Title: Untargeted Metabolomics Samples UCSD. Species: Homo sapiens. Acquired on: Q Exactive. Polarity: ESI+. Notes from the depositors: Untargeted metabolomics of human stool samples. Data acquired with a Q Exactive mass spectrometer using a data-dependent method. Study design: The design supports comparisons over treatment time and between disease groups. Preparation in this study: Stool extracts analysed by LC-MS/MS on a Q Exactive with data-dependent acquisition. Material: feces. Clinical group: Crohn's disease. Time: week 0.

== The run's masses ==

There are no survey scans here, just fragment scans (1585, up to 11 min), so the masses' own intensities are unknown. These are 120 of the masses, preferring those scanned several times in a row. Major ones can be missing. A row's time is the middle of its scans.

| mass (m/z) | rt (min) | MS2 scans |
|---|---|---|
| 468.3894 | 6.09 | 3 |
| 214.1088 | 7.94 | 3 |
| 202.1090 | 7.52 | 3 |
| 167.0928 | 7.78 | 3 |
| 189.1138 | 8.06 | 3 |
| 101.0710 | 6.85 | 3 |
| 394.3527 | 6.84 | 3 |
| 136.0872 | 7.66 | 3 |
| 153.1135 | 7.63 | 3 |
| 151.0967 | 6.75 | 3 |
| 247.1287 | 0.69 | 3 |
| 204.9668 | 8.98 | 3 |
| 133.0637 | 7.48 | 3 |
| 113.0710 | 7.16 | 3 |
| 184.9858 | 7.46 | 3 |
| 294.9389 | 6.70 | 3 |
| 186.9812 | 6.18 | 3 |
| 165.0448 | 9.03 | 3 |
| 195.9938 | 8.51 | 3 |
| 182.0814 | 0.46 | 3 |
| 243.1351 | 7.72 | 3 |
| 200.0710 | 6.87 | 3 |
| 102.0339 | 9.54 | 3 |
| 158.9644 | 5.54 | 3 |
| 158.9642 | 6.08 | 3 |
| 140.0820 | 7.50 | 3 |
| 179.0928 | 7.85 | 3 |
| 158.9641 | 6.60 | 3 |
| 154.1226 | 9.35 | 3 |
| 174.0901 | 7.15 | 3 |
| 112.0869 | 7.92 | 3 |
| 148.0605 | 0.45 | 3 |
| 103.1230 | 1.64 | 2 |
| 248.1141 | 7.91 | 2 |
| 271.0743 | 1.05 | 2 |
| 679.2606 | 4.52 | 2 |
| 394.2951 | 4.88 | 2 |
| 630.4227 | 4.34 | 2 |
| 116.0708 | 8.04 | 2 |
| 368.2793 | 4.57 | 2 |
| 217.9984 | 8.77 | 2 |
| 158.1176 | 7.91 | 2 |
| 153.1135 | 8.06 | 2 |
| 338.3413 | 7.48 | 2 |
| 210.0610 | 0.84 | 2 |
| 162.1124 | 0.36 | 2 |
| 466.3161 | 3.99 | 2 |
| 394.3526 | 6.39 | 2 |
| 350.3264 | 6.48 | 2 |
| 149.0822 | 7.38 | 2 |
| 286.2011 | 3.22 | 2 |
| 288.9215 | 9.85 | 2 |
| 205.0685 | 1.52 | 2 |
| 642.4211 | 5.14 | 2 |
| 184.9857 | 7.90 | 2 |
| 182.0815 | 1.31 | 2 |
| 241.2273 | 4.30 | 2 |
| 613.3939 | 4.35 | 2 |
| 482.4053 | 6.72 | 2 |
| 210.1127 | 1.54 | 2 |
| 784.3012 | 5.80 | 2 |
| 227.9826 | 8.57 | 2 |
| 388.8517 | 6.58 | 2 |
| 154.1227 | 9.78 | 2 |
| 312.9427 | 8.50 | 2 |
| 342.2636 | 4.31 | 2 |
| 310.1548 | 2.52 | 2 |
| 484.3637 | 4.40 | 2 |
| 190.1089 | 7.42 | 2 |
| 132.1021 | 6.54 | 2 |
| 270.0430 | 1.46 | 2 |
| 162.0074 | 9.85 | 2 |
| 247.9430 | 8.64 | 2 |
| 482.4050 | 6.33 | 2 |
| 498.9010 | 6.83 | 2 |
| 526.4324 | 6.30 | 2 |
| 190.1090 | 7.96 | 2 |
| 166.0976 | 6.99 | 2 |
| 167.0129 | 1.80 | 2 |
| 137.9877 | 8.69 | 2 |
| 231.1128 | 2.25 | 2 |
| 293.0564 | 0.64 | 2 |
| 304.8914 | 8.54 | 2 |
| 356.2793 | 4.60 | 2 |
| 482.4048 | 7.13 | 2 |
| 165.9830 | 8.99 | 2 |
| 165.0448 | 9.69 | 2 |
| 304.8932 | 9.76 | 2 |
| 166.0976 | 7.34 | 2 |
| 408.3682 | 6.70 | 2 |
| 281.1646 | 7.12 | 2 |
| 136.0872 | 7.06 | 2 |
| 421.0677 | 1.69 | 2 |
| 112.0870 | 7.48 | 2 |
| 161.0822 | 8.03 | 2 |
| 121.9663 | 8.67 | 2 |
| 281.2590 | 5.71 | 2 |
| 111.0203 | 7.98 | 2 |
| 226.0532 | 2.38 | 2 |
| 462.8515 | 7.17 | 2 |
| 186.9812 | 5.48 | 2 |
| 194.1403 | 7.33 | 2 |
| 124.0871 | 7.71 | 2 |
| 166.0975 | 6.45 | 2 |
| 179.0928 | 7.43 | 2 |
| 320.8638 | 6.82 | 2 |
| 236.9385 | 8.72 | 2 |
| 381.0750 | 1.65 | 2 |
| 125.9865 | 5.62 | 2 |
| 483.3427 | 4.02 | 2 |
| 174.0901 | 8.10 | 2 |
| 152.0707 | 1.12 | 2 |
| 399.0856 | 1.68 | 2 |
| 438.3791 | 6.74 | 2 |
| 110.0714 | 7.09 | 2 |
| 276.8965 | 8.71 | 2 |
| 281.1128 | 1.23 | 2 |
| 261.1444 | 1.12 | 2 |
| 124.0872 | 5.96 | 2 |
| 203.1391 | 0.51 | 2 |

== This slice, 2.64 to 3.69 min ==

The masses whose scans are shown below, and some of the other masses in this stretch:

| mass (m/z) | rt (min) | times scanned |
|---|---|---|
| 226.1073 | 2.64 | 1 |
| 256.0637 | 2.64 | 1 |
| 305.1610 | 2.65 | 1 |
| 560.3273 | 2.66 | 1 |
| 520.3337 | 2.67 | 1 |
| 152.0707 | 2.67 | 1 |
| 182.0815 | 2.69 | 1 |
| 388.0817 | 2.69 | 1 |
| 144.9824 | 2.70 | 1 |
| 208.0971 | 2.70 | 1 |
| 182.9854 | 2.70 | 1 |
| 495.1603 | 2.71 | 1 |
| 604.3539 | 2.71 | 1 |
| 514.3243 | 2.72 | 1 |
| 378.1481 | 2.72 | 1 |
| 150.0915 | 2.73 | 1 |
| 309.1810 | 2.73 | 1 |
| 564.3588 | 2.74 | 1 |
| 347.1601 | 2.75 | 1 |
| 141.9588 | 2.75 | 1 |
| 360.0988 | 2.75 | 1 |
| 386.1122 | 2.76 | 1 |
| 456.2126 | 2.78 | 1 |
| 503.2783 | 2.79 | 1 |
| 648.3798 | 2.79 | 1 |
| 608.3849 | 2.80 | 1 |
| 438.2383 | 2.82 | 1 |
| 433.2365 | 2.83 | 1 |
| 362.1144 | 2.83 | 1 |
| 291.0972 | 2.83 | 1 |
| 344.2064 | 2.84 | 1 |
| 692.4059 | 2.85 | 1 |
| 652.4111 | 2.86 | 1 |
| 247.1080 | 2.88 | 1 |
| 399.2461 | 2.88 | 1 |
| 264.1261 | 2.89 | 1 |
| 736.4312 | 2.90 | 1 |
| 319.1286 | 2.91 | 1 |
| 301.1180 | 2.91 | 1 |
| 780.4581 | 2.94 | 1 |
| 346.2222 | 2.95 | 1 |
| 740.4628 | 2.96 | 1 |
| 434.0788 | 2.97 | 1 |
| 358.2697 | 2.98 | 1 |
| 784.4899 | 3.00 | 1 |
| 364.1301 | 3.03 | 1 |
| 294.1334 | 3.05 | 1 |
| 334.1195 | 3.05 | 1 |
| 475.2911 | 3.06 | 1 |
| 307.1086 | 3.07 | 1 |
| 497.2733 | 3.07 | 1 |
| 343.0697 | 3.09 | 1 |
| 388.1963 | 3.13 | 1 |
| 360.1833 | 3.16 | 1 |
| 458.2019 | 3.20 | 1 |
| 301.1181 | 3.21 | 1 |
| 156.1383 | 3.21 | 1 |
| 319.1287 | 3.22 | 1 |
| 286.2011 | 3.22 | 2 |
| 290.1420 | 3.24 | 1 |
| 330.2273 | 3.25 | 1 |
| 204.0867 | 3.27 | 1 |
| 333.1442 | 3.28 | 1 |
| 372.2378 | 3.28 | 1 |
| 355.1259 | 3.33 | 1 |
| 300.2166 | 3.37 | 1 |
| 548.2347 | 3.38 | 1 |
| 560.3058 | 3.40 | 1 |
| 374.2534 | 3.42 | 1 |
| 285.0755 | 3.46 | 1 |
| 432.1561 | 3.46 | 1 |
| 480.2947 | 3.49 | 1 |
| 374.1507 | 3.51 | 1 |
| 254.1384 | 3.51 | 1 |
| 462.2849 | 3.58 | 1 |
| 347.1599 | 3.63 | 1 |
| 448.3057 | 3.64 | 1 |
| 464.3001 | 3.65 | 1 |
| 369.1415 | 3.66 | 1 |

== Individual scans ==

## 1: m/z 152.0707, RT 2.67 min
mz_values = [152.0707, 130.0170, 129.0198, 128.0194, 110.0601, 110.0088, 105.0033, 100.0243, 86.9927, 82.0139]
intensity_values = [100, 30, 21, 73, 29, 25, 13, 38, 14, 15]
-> The ion is C8H10NO2+. Much of the strong signal is not assigned to this ion.

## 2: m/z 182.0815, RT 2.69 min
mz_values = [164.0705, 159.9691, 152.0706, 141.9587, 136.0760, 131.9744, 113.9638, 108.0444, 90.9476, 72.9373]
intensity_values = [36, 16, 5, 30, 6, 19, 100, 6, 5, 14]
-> Best ion formula, uncertain: C9H12NO3+. Much of the strong signal is not assigned to this ion.

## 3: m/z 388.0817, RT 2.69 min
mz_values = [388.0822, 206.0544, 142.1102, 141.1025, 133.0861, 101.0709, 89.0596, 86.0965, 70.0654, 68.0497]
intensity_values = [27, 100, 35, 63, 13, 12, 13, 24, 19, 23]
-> Small ions: 141.1025 C7H13N2O+, 133.0861 C6H13O3+, 101.0709 C4H9N2O+, 89.0596 C4H9O2+, 86.0965 C5H12N+, 70.0654 C4H8N+, 68.0497 C4H6N+. Commonly read as 86.0965 (leucine or isoleucine immonium), 70.0654 (proline immonium), though other structures fit. Tentative formulas, best first: C15H14N7O4S+, score 0.08. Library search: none.

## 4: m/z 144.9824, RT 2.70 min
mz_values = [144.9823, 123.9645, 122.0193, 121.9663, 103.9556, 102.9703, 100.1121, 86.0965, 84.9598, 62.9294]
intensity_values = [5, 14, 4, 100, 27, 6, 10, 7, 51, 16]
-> Likely inorganic or metal-containing ion.

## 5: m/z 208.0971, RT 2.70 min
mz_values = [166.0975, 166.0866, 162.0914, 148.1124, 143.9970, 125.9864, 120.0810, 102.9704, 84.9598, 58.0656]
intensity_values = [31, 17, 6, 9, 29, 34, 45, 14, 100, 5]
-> [M+H]+ of C11H13NO3, probably N-acetylphenylalanine, CC(=O)NC(Cc1ccccc1)C(=O)O. Much of the strong signal is not assigned to this ion.

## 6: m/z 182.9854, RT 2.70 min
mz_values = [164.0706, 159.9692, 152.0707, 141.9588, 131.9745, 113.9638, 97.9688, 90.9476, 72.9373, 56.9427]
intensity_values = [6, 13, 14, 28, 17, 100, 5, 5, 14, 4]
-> Likely inorganic or metal-containing ion.

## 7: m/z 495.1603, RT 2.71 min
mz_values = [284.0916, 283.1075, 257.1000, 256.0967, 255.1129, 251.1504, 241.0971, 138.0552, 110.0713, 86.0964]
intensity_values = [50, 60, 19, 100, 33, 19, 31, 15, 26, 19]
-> Best ion formula, uncertain: C22H27N2O11+.
Peaks: 284.0916 = C16H14NO4+; 283.1075 = C16H15N2O3+; 256.0967 = C15H14NO3+; 255.1129 = C15H15N2O2+; 241.0971 = C14H13N2O2+; 138.0552 = C7H8NO2+; 86.0964 = C5H12N+

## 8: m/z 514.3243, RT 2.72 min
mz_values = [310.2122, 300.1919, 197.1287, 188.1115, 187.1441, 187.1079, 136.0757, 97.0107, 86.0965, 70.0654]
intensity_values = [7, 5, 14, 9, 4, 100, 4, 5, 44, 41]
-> Best ion formula, uncertain: C24H44N5O7+.
Peaks: 310.2122 = C16H28N3O3+; 300.1919 = C14H26N3O4+; 197.1287 = C10H17N2O2+; 187.1441 = C9H19N2O2+; 187.1079 = C8H15N2O3+; 86.0965 = C5H12N+; 70.0654 = C4H8N+

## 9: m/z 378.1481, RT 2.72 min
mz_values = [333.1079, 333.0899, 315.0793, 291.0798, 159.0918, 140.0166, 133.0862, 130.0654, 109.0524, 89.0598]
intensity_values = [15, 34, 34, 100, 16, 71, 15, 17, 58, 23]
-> Best ion formula, uncertain: C18H24N3O4S+.
Peaks: 333.0899 = C16H17N2O4S+ loss of C2H7N; 315.0793 = C16H15N2O3S+; 291.0798 = C14H15N2O3S+ loss of C4H9NO; 159.0918 = C10H11N2+; 140.0166 = C6H6NOS+; 130.0654 = C9H8N+; 109.0524 = C6H7NO+•

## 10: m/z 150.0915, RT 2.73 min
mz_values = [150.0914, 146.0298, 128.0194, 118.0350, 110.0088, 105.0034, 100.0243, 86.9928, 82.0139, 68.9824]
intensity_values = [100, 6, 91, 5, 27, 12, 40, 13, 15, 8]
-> Best ion formula, uncertain: C9H12NO+. Another ion of the same compound would help confirm this. Much of the strong signal is not assigned to this ion.

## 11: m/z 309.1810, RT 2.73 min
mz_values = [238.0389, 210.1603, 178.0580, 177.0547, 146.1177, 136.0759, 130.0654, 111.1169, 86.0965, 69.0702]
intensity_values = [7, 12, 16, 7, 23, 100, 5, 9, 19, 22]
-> Ion C16H25N2O4+, likely [M+H]+ of C16H24N2O4; structure open.
Possible structures for C16H24N2O4 [M+H]+ (probability): 0.10 COC(=O)C(CC(C)C)NC(=O)C(N)Cc1ccc(O)cc1 (in silico); 0.07 CCC(C)C(NC(=O)C(N)Cc1ccc(O)cc1)C(=O)OC (in silico); 0.83 something else
Peaks: 177.0547 = C10H9O3+; 146.1177 = C7H16NO2+; 136.0759 = C8H10NO+; 130.0654 = C9H8N+; 111.1169 = C8H15+; 86.0965 = C5H12N+; 69.0702 = C5H9+

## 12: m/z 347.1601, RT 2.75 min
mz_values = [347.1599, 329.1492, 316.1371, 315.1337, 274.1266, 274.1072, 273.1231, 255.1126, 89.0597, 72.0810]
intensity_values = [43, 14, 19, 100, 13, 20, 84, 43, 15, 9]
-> The ion is C18H23N2O5+.
Peaks: 347.1599 = precursor; 329.1492 = C18H21N2O4+ loss of H2O; 315.1337 = C17H19N2O4+ loss of CH4O; 274.1072 = C15H16NO4+ loss of C3H7NO; 273.1231 = C15H17N2O3+ loss of C3H6O2; 255.1126 = C15H15N2O2+ loss of C3H8O3; 72.0810 = C4H10N+

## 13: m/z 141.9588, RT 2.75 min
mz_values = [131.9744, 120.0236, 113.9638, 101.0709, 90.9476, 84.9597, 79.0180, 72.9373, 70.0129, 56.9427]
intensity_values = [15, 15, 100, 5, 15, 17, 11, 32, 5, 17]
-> Likely inorganic or metal-containing ion.

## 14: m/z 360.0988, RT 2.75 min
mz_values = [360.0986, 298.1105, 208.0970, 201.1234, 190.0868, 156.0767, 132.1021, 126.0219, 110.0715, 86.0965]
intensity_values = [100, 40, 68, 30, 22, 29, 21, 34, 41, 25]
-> Small ions: 156.0767 C6H10N3O2+, 132.1021 C6H14NO2+, 110.0715 C5H8N3+, 86.0965 C5H12N+. Commonly read as 110.0715 (histidine immonium), 86.0965 (leucine or isoleucine immonium), though other structures fit. Tentative formulas, best first: C15H19N3NaO4S+, score 0.11. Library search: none.

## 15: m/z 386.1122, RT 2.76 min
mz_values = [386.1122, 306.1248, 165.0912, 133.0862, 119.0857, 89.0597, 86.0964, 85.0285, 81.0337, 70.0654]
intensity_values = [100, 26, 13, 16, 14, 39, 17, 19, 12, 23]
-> Small ions: 165.0912 C10H13O2+, 133.0862 C6H13O3+, 119.0857 C9H11+, 89.0597 C4H9O2+, 86.0964 C5H12N+, 85.0285 C4H5O2+, 81.0337 C5H5O+, 70.0654 C4H8N+. Commonly read as 133.0862 (polyethylene glycol unit), 89.0597 (polyethylene glycol unit), 86.0964 (leucine or isoleucine immonium), though other structures fit. No formula scored well. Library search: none.

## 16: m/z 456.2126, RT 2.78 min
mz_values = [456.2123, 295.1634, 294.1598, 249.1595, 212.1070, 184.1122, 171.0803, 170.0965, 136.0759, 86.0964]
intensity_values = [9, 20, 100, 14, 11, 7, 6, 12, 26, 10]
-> Neutral losses: C6H10O5 to 294.1598. Tentative formulas, best first: C24H30N3O6+, score 0.87. Top candidate: [M+H]+ of C24H29N3O6. If C24H30N3O6+: assigned product ions: 294.1598 C18H20N3O+, 249.1595 C14H21N2O2+, 212.1070 C14H14NO+, 184.1122 C13H14N+, 171.0803 C12H11O+, 170.0965 C12H12N+, 136.0759 C8H10NO+, 86.0964 C5H12N+. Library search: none.

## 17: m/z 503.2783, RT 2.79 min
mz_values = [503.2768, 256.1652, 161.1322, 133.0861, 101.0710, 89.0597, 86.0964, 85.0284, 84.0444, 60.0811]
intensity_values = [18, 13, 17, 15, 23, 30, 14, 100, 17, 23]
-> Small ions: 161.1322 C12H17+, 133.0861 C6H13O3+, 101.0710 C4H9N2O+, 89.0597 C4H9O2+, 86.0964 C5H12N+, 85.0284 C4H5O2+, 84.0444 C4H6NO+, 60.0811 C3H10N+. Commonly read as 89.0597 (polyethylene glycol unit), 85.0284 (the acylcarnitine marker), 84.0444 (glutamate or glutamine fragment), though other structures fit. Tentative formulas, best first: C24H43N2O7S+, score 0.31. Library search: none.

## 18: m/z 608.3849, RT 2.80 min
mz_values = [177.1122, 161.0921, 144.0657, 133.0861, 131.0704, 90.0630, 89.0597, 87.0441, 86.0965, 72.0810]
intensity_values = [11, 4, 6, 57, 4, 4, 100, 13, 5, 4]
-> The ion is C26H58NO14+.
Peaks: 177.1122 = C8H17O4+; 133.0861 = C6H13O3+; 89.0597 = C4H9O2+; 87.0441 = C4H7O2+

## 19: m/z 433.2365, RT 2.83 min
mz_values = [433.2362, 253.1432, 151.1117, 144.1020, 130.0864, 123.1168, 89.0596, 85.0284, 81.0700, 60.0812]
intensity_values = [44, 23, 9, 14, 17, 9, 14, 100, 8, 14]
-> Ion C20H37N2O6S+, likely [M+H]+ of C20H36N2O6S; structure open.
Possible structures for C20H36N2O6S [M+H]+ (probability): 0.14 CCCCCC=CC(CC(=O)OC(CC(=O)[O-])C[N+](C)(C)C)SCC(N)C(=O)O (in silico); 0.03 CCCCCC=CC(CC(=O)OC(CCC(=O)[O-])[N+](C)(C)C)SCC(N)C(=O)O (in silico); 0.83 something else
Peaks: 433.2362 = precursor; 253.1432 = C14H21O4+; 151.1117 = C10H15O+; 144.1020 = C7H14NO2+; 130.0864 = C6H12NO2+; 123.1168 = C9H15+; 89.0596 = C4H9O2+; 85.0284 = C4H5O2+; 81.0700 = C6H9+; 60.0812 = C3H10N+

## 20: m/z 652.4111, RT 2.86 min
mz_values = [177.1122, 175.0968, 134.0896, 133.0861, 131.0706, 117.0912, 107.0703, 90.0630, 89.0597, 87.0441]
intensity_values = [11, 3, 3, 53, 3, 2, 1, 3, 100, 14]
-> Tentative: HO-PEG14-OH (C28H58O15, [M+NH4]+), OCCOCCOCCOCCOCCOCCOCCOCCOCCOCCOCCOCCOCCOCCO, or a close isomer.
Peaks: 177.1122 = C8H17O4+; 175.0968 = C8H15O4+; 133.0861 = C6H13O3+; 131.0706 = C6H11O3+; 117.0912 = C6H13O2+; 89.0597 = C4H9O2+; 87.0441 = C4H7O2+

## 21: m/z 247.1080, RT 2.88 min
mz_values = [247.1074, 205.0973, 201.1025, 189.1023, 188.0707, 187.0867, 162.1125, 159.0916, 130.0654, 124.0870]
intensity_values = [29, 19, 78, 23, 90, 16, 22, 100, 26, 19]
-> [M+H]+ of C13H14N2O3. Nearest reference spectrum N-Acetyltryptophan, C(Cc1c[nH]c2ccccc12)(NC(C)=O)C(=O)O; the fit is partial, so an isomer is as likely.
Peaks: 247.1074 = precursor; 205.0973 = C11H13N2O2+ loss of C2H2O; 201.1025 = C12H13N2O+ loss of CH2O2; 188.0707 = C11H10NO2+ loss of C2H5NO; 187.0867 = C11H11N2O+ loss of C2H4O2; 159.0916 = C10H11N2+ loss of C3H4O3; 130.0654 = C9H8N+

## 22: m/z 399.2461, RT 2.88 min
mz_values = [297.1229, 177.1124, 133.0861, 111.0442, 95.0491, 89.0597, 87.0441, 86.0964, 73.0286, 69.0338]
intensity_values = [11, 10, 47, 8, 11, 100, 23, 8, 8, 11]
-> Small ions: 133.0861 C6H13O3+, 111.0442 C6H7O2+, 95.0491 C6H7O+, 89.0597 C4H9O2+, 87.0441 C4H7O2+, 86.0964 C5H12N+, 73.0286 C3H5O2+, 69.0338 C4H5O+. Commonly read as 133.0861 (polyethylene glycol unit), 89.0597 (polyethylene glycol unit), though other structures fit. No formula scored well. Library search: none.

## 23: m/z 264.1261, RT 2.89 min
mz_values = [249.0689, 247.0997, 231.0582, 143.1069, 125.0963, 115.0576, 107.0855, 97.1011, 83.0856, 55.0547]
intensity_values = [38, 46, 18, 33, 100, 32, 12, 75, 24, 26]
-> The ion is C11H22NO4S+.
Peaks: 247.0997 = C11H19O4S+ loss of NH3; 143.1069 = C8H15O2+; 125.0963 = C8H13O+; 115.0576 = C6H11S+; 107.0855 = C8H11+; 97.1011 = C7H13+; 83.0856 = C6H11+; 55.0547 = C4H7+

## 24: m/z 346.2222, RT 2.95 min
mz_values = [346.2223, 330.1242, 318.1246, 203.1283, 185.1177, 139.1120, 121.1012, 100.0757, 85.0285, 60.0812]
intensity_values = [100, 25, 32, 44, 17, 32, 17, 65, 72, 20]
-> Level 3: CAR 10:1;O2 | C17H31NO6 | [M+H]+.
Peaks: 346.2223 = precursor; 203.1283 = C10H19O4+; 185.1177 = C10H17O3+; 139.1120 = C9H15O+; 121.1012 = C9H13+; 100.0757 = C5H10NO+; 85.0285 = C4H5O2+; 60.0812 = C3H10N+

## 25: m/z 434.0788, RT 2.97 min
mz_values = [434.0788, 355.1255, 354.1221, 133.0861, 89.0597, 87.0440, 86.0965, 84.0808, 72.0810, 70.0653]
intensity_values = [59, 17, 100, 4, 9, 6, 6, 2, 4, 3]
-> Tentatively sulfociprofloxacin, O=C(O)c1cn(C2CC2)c2cc(N3CCN(S(=O)(=O)O)CC3)c(F)cc2c1=O (C17H18FN3O6S, [M+Na]+). Another ion of the same compound would help confirm this.
Peaks: 434.0788 = precursor; 354.1221 = C17H18FN3NaO3+ loss of SO3; 89.0597 = C4H9O2+; 87.0440 = C4H7O2+; 86.0965 = C5H12N+

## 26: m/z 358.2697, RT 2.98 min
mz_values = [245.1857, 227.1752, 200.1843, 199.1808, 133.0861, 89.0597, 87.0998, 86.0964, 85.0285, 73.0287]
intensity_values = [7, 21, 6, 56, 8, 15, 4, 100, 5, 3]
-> Ion C18H36N3O4+, likely [M+H]+ of C18H35N3O4; structure open.
Possible structures for C18H35N3O4 [M+H]+ (probability): 0.15 Leu-leu-leu, CC(C)CC(N)C(=O)NC(CC(C)C)C(=O)NC(CC(C)C)C(=O)O; 0.04 Ile-Ile-Ile, CCC(C)C(N)C(=O)NC(C(=O)NC(C(=O)O)C(C)CC)C(C)CC; 0.81 something else
Peaks: 245.1857 = C12H25N2O3+; 227.1752 = C12H23N2O2+; 199.1808 = C11H23N2O+; 86.0964 = C5H12N+; 85.0285 = C4H5O2+

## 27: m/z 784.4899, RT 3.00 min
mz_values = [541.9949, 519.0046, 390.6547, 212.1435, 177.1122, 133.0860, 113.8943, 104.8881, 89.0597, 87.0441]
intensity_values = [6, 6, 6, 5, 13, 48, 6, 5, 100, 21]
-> [M+NH4]+ of C34H70O18, probably HO-PEG17-OH, OCCOCCOCCOCCOCCOCCOCCOCCOCCOCCOCCOCCOCCOCCOCCOCCOCCO.
Possible structures for C34H70O18 [M+NH4]+ (probability): 0.85 HO-PEG17-OH, OCCOCCOCCOCCOCCOCCOCCOCCOCCOCCOCCOCCOCCOCCOCCOCCOCCO; 0.15 something else
Peaks: 212.1435 = C15H18N+; 177.1122 = C8H17O4+ (piece *CCOCCOCCOCCO); 133.0860 = C6H13O3+ (piece *CCOCCOCCO); 89.0597 = C4H9O2+ (piece *CCOCCO); 87.0441 = C4H7O2+

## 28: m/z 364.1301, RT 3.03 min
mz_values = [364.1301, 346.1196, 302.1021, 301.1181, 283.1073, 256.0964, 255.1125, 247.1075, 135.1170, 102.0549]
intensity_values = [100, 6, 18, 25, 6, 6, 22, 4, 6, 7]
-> Best ion formula, uncertain: C17H19FN3O5+. Another ion of the same compound would help confirm this.
Peaks: 364.1301 = precursor; 346.1196 = C17H17FN3O4+ loss of H2O; 302.1021 = C16H16NO5+ loss of CH3FN2; 301.1181 = C16H17N2O4+ loss of CH2FNO; 283.1073 = C16H15N2O3+ loss of CH4FNO2; 256.0964 = C15H14NO3+; 255.1125 = C15H15N2O2+; 247.1075 = C13H15N2O3+; 135.1170 = C10H15+; 102.0549 = C4H8NO2+

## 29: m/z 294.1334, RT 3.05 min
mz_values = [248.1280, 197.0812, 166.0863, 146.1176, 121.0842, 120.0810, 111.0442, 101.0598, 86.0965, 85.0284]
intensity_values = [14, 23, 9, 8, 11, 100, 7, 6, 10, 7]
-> Ion C15H20NO5+, likely [M+H]+ of C15H19NO5; structure open. Likely class: Carboxylic acids and derivatives.
Possible structures for C15H19NO5 [M+H]+ (probability): 0.22 6-[(1-carboxy-2-phenylethyl)amino]-6-oxohexanoic acid, O=C(O)CCCCC(=O)NC(Cc1ccccc1)C(=O)O (in silico); 0.78 something else
Peaks: 248.1280 = C14H18NO3+ loss of CH2O2; 197.0812 = C10H13O4+ loss of C5H7NO; 166.0863 = C9H12NO2+; 146.1176 = C7H16NO2+; 120.0810 = C8H10N+; 111.0442 = C6H7O2+; 101.0598 = C5H9O2+; 86.0965 = C5H12N+; 85.0284 = C4H5O2+

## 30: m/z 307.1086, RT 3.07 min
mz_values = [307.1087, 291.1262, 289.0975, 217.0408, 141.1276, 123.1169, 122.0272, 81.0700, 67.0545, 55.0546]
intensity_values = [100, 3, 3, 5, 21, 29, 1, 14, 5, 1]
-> Neutral losses: H2O to 289.0975. Small ions: 141.1276 C9H17O+, 123.1169 C9H15+, 81.0700 C6H9+, 67.0545 C5H7+. Tentative formulas, best first: C16H20O4P+, score 0.10. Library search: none.

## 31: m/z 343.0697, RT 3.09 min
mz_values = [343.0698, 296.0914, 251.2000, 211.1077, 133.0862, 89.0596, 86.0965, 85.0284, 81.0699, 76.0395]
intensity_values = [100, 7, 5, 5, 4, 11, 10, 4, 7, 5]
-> Small ions: 133.0862 C6H13O3+, 89.0596 C4H9O2+, 86.0965 C5H12N+, 85.0284 C4H5O2+, 81.0699 C6H9+, 76.0395 C2H6NO2+. Commonly read as 133.0862 (polyethylene glycol unit), 89.0596 (polyethylene glycol unit), 86.0965 (leucine or isoleucine immonium), though other structures fit. No formula scored well. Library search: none.

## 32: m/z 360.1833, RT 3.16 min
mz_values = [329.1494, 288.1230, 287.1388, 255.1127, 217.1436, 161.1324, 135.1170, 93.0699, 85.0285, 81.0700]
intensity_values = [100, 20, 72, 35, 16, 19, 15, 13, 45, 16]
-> Small ions: 161.1324 C12H17+, 135.1170 C10H15+, 93.0699 C7H9+, 85.0285 C4H5O2+, 81.0700 C6H9+. No formula scored well. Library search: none.

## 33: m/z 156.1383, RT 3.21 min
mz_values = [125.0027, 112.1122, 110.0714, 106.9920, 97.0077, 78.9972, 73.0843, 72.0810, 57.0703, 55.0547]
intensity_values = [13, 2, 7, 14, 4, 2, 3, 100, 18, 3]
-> Ion C9H18NO+, likely [M+H]+ of C9H17NO; structure open.
Peaks: 72.0810 = C4H10N+ loss of C5H8O; 57.0703 = C4H9+ loss of C5H9NO

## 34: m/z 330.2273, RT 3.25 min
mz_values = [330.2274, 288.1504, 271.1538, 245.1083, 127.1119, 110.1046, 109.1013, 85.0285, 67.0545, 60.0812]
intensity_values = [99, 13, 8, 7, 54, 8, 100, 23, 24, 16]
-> Ion C17H32NO5+, likely [M+H]+ of C17H31NO5; structure open.
Peaks: 330.2274 = precursor; 271.1538 = C14H23O5+ loss of C3H9N; 127.1119 = C8H15O+; 109.1013 = C8H13+; 85.0285 = C4H5O2+; 67.0545 = C5H7+; 60.0812 = C3H10N+

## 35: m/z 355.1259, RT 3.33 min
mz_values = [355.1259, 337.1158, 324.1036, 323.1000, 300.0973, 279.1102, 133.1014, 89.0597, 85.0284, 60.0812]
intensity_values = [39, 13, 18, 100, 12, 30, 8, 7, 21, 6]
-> Ion C17H20N2NaO5+, likely [M+Na]+ of C17H20N2O5; structure open. Another ion of the same compound would help confirm this.
Peaks: 355.1259 = precursor; 337.1158 = C17H18N2NaO4+ loss of H2O; 323.1000 = C16H16N2NaO4+ loss of CH4O; 300.0973 = C15H17NaO5+•; 279.1102 = C15H16N2NaO2+ loss of C2H4O3; 133.1014 = C10H13+; 85.0284 = C4H5O2+; 60.0812 = C3H10N+

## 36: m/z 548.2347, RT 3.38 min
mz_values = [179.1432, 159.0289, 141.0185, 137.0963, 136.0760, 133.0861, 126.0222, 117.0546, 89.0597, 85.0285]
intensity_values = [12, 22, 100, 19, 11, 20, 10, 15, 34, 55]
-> Small ions: 159.0289 C6H7O5+, 141.0185 C6H5O4+, 137.0963 C9H13O+, 136.0760 C8H10NO+, 133.0861 C6H13O3+, 117.0546 C5H9O3+, 89.0597 C4H9O2+, 85.0285 C4H5O2+. Commonly read as 133.0861 (polyethylene glycol unit), 89.0597 (polyethylene glycol unit), though other structures fit. No formula scored well. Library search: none.

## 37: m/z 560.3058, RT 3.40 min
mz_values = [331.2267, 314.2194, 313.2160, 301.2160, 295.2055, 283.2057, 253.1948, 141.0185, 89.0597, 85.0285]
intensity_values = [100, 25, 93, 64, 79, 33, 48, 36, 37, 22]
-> Ion C27H46NO11+, likely [M+NH4]+ of C27H42O11; structure open.
Possible structures for C27H42O11 [M+NH4]+ (probability): 0.12 CC12CCC(OC3OC(C(=O)O)C(O)C(O)C3O)CC1CCC1C2C(O)CC2(C)C1CCC2(O)C(=O)CO; 0.09 Cortolone-3-glucuronide, CC12CC(OC3OC(C(=O)O)C(O)C(O)C3O)CCC1CCC1C2C(=O)CC2(C)C1CCC2(O)C(O)CO; 0.79 something else
Peaks: 331.2267 = C21H31O3+; 301.2160 = C20H29O2+; 295.2055 = C21H27O+; 283.2057 = C20H27O+; 253.1948 = C19H25+; 141.0185 = C6H5O4+; 89.0597 = C4H9O2+; 85.0285 = C4H5O2+

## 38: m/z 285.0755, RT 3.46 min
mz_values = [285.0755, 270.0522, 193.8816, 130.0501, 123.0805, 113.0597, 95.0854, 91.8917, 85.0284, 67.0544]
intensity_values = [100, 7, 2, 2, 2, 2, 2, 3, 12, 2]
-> Ion C16H13O5+, likely [M+H]+ of C16H12O5; structure open.
Peaks: 285.0755 = precursor; 270.0522 = C15H10O5+•; 85.0284 = C4H5O2+; 67.0544 = C5H7+

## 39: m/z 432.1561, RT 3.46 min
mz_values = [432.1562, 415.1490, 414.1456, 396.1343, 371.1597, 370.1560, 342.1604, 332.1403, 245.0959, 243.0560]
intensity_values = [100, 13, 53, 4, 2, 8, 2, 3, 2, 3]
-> Tentatively O=C(O)CCC(=O)N1CCN(c2cc3c(cc2F)c(=O)c(C(=O)O)cn3C2CC2)CC1 (C21H22FN3O6, [M+H]+).
Possible structures for C21H22FN3O6 [M+H]+ (probability): 0.67 O=C(O)CCC(=O)N1CCN(c2cc3c(cc2F)c(=O)c(C(=O)O)cn3C2CC2)CC1; 0.33 something else
Peaks: 432.1562 = precursor; 414.1456 = C21H21FN3O5+ loss of H2O; 396.1343 = C21H19FN3O4+ loss of 2 H2O; 370.1560 = C20H21FN3O3+ loss of CH2O3; 342.1604 = C19H21FN3O2+ loss of C2H2O4; 245.0959 = C18H13O+; 243.0560 = C13H8FN2O2+

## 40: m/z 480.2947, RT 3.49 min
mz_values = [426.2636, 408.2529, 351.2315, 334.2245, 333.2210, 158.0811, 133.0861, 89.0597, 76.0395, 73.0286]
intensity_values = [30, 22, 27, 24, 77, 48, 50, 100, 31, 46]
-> Best ion formula, uncertain: C26H42NO7+.
Peaks: 426.2636 = C26H36NO4+ loss of 3 H2O; 408.2529 = C26H34NO3+; 351.2315 = C24H31O2+; 333.2210 = C24H29O+; 158.0811 = C7H12NO3+; 76.0395 = C2H6NO2+; 73.0286 = C3H5O2+

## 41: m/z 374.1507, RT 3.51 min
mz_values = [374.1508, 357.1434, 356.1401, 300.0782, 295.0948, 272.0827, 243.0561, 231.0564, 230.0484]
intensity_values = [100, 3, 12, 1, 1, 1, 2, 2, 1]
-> Ion C19H21FN3O4+, likely [M+H]+ of C19H20FN3O4; structure open. Likely class: Quinolines and derivatives.
Possible structures for C19H20FN3O4 [M+H]+ (probability): 0.25 N-acetylciprofloxacin, CC(=O)N1CCN(c2cc3c(cc2F)c(=O)c(C(=O)O)cn3C2CC2)CC1; 0.75 something else
Peaks: 374.1508 = precursor; 356.1401 = C19H19FN3O3+ loss of H2O; 300.0782 = C15H11FN3O3+ loss of C4H10O; 231.0564 = C12H8FN2O2+; 230.0484 = C12H7FN2O2+•

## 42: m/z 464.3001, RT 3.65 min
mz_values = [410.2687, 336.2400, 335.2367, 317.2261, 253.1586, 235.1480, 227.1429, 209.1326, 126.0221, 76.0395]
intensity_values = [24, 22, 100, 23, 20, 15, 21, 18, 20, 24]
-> [M+H]+ of C26H41NO6; a weak lead is 7-oxo-glycodeoxycholate, CC(CCC(=O)NCC(=O)O)C1CCC2C3C(=O)CC4CC(O)CCC4(C)C3CC(O)C12C or something close to it.
Possible structures for C26H41NO6 [M+H]+ (probability): 0.43 7-oxo-glycodeoxycholate, CC(CCC(=O)NCC(=O)O)C1CCC2C3C(=O)CC4CC(O)CCC4(C)C3CC(O)C12C; 0.57 something else
Peaks: 410.2687 = C26H36NO3+ loss of 3 H2O; 335.2367 = C24H31O+; 317.2261 = C24H29+; 253.1586 = C18H21O+; 235.1480 = C18H19+; 227.1429 = C16H19O+; 209.1326 = C16H17+; 76.0395 = C2H6NO2+

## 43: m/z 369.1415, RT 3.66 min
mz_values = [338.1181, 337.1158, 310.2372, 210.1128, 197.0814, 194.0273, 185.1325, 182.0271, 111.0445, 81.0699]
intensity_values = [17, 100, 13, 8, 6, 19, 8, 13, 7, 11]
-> Neutral losses: CH4O to 337.1158. Small ions: 111.0445 C6H7O2+, 81.0699 C6H9+. No formula scored well. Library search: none.

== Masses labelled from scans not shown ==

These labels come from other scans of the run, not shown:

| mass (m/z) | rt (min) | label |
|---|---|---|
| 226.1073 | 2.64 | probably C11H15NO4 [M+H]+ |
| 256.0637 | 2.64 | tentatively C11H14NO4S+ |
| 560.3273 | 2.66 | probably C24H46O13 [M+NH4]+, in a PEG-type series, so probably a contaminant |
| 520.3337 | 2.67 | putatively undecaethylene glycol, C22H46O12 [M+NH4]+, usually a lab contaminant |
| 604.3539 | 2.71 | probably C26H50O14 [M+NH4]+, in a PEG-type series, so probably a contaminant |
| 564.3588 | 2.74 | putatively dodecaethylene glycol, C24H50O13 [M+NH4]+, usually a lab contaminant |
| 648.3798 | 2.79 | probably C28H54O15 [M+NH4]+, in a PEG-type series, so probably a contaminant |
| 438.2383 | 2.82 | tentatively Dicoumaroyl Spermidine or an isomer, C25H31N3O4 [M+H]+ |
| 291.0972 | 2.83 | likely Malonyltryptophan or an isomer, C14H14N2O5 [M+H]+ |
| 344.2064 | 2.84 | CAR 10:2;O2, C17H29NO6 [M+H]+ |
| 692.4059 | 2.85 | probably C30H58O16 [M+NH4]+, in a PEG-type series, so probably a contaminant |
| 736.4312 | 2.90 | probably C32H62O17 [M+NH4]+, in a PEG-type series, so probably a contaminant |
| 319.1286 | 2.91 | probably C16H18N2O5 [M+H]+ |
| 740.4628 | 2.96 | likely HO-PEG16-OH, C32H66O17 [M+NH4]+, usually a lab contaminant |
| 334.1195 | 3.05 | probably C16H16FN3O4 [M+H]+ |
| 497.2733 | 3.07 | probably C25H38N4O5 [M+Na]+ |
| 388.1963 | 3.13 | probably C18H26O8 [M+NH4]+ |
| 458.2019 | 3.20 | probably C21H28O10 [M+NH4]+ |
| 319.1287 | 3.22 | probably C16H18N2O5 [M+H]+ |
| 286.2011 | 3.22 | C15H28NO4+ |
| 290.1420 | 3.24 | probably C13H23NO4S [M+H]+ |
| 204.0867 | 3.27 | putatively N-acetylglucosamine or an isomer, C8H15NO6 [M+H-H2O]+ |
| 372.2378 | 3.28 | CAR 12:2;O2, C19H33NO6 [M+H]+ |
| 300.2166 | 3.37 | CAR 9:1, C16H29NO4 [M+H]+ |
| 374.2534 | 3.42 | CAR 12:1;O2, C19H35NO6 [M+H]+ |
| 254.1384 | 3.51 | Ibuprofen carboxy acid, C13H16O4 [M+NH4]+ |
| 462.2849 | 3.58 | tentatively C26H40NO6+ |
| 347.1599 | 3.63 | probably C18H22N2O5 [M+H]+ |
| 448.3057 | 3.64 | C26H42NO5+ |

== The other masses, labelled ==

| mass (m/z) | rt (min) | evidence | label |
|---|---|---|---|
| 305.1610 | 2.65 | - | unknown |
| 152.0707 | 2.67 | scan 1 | probably C8H10NO2+ (the spectrum may be mixed) |
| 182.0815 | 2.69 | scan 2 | tentatively C9H12NO3+ (the spectrum may be mixed) |
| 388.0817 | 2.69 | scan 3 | unknown |
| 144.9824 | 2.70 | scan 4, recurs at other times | probably an inorganic or metal-containing ion (perhaps background, or a peak's tail) |
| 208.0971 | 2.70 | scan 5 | likely N-acetylphenylalanine, C11H13NO3 [M+H]+ (the spectrum may be mixed) |
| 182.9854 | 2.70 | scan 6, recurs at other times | probably an inorganic or metal-containing ion (perhaps background, or a peak's tail) |
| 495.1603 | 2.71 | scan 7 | tentatively C22H27N2O11+ |
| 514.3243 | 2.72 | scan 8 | tentatively C24H44N5O7+ |
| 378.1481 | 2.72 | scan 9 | tentatively C18H24N3O4S+ |
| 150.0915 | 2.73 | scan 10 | tentatively C9H12NO+ (the spectrum may be mixed) |
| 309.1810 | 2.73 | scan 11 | probably C16H24N2O4 [M+H]+ |
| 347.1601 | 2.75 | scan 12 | C18H23N2O5+ |
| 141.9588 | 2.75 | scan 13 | probably an inorganic or metal-containing ion |
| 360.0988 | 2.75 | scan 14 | unknown |
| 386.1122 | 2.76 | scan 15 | unknown |
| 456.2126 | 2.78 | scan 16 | unknown |
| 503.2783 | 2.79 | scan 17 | unknown |
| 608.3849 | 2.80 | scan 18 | C26H58NO14+ |
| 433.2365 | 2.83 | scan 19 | probably C20H36N2O6S [M+H]+ |
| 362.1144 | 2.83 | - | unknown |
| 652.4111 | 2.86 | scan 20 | tentatively HO-PEG14-OH or an isomer, C28H58O15 [M+NH4]+, usually a lab contaminant |
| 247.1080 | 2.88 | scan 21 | tentatively N-Acetyltryptophan or an isomer, C13H14N2O3 [M+H]+ |
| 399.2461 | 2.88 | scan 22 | unknown |
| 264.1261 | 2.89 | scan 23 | C11H22NO4S+ |
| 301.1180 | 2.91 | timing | probably [M+H-H2O]+ of the molecule that gives 319.1286 (C16H18N2O5) |
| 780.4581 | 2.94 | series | probably an ethoxylated polymer, in a series with steps of C2H4O |
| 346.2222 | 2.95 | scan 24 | CAR 10:1;O2, C17H31NO6 [M+H]+ |
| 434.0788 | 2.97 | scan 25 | tentatively sulfociprofloxacin, C17H18FN3O6S [M+Na]+ |
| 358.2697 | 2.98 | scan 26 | probably C18H35N3O4 [M+H]+ |
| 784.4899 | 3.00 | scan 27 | likely HO-PEG17-OH, C34H70O18 [M+NH4]+, usually a lab contaminant |
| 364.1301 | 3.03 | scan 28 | tentatively C17H19FN3O5+ |
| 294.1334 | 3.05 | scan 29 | probably C15H19NO5 [M+H]+ |
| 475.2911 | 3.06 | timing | probably [M+H]+ of the molecule that gives 497.2733 (C25H38N4O5) |
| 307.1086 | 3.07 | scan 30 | unknown |
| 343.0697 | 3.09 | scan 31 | unknown |
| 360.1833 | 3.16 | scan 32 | unknown |
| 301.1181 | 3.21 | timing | probably [M+H-H2O]+ of the molecule that gives 319.1287 (C16H18N2O5) |
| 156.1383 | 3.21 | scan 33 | probably C9H17NO [M+H]+ |
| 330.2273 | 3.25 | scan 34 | probably C17H31NO5 [M+H]+ |
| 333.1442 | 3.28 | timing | probably [M+H]+ of the molecule that gives 355.1259 (C17H20N2O5) |
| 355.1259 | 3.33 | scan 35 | probably C17H20N2O5 [M+Na]+ |
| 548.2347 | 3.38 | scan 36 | unknown |
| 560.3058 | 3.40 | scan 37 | probably C27H42O11 [M+NH4]+ |
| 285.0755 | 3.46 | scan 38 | probably C16H12O5 [M+H]+ |
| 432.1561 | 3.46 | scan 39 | tentatively O=C(O)CCC(=O)N1CCN(c2cc3c(cc2F)c(=O)c(C(=O)O)cn3C2CC2)CC1, C21H22FN3O6 [M+H]+ |
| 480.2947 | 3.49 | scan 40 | tentatively C26H42NO7+ |
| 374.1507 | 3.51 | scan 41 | probably C19H20FN3O4 [M+H]+ |
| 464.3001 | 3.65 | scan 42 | tentatively 7-oxo-glycodeoxycholate or an isomer, C26H41NO6 [M+H]+ |
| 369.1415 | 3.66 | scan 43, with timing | probably [M+Na]+ of the molecule that gives 347.1599 (C18H22N2O5) |

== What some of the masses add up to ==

- At 2.91 min, 2 masses probably come from one molecule, C16H18N2O5: 319.1286 [M+H]+ and 301.1180 [M+H-H2O]+.
- At 3.07 min, 2 masses probably come from one molecule, C25H38N4O5: 497.2733 [M+Na]+ and 475.2911 [M+H]+.
- At 3.22 min, 2 masses probably come from one molecule, C16H18N2O5: 319.1287 [M+H]+ and 301.1181 [M+H-H2O]+.
- At 3.33 min, 2 masses probably come from one molecule, C17H20N2O5: 355.1259 [M+Na]+ and 333.1442 [M+H]+.
- At 3.63 min, 2 masses probably come from one molecule, C18H22N2O5: 347.1599 [M+H]+ and 369.1415 [M+Na]+.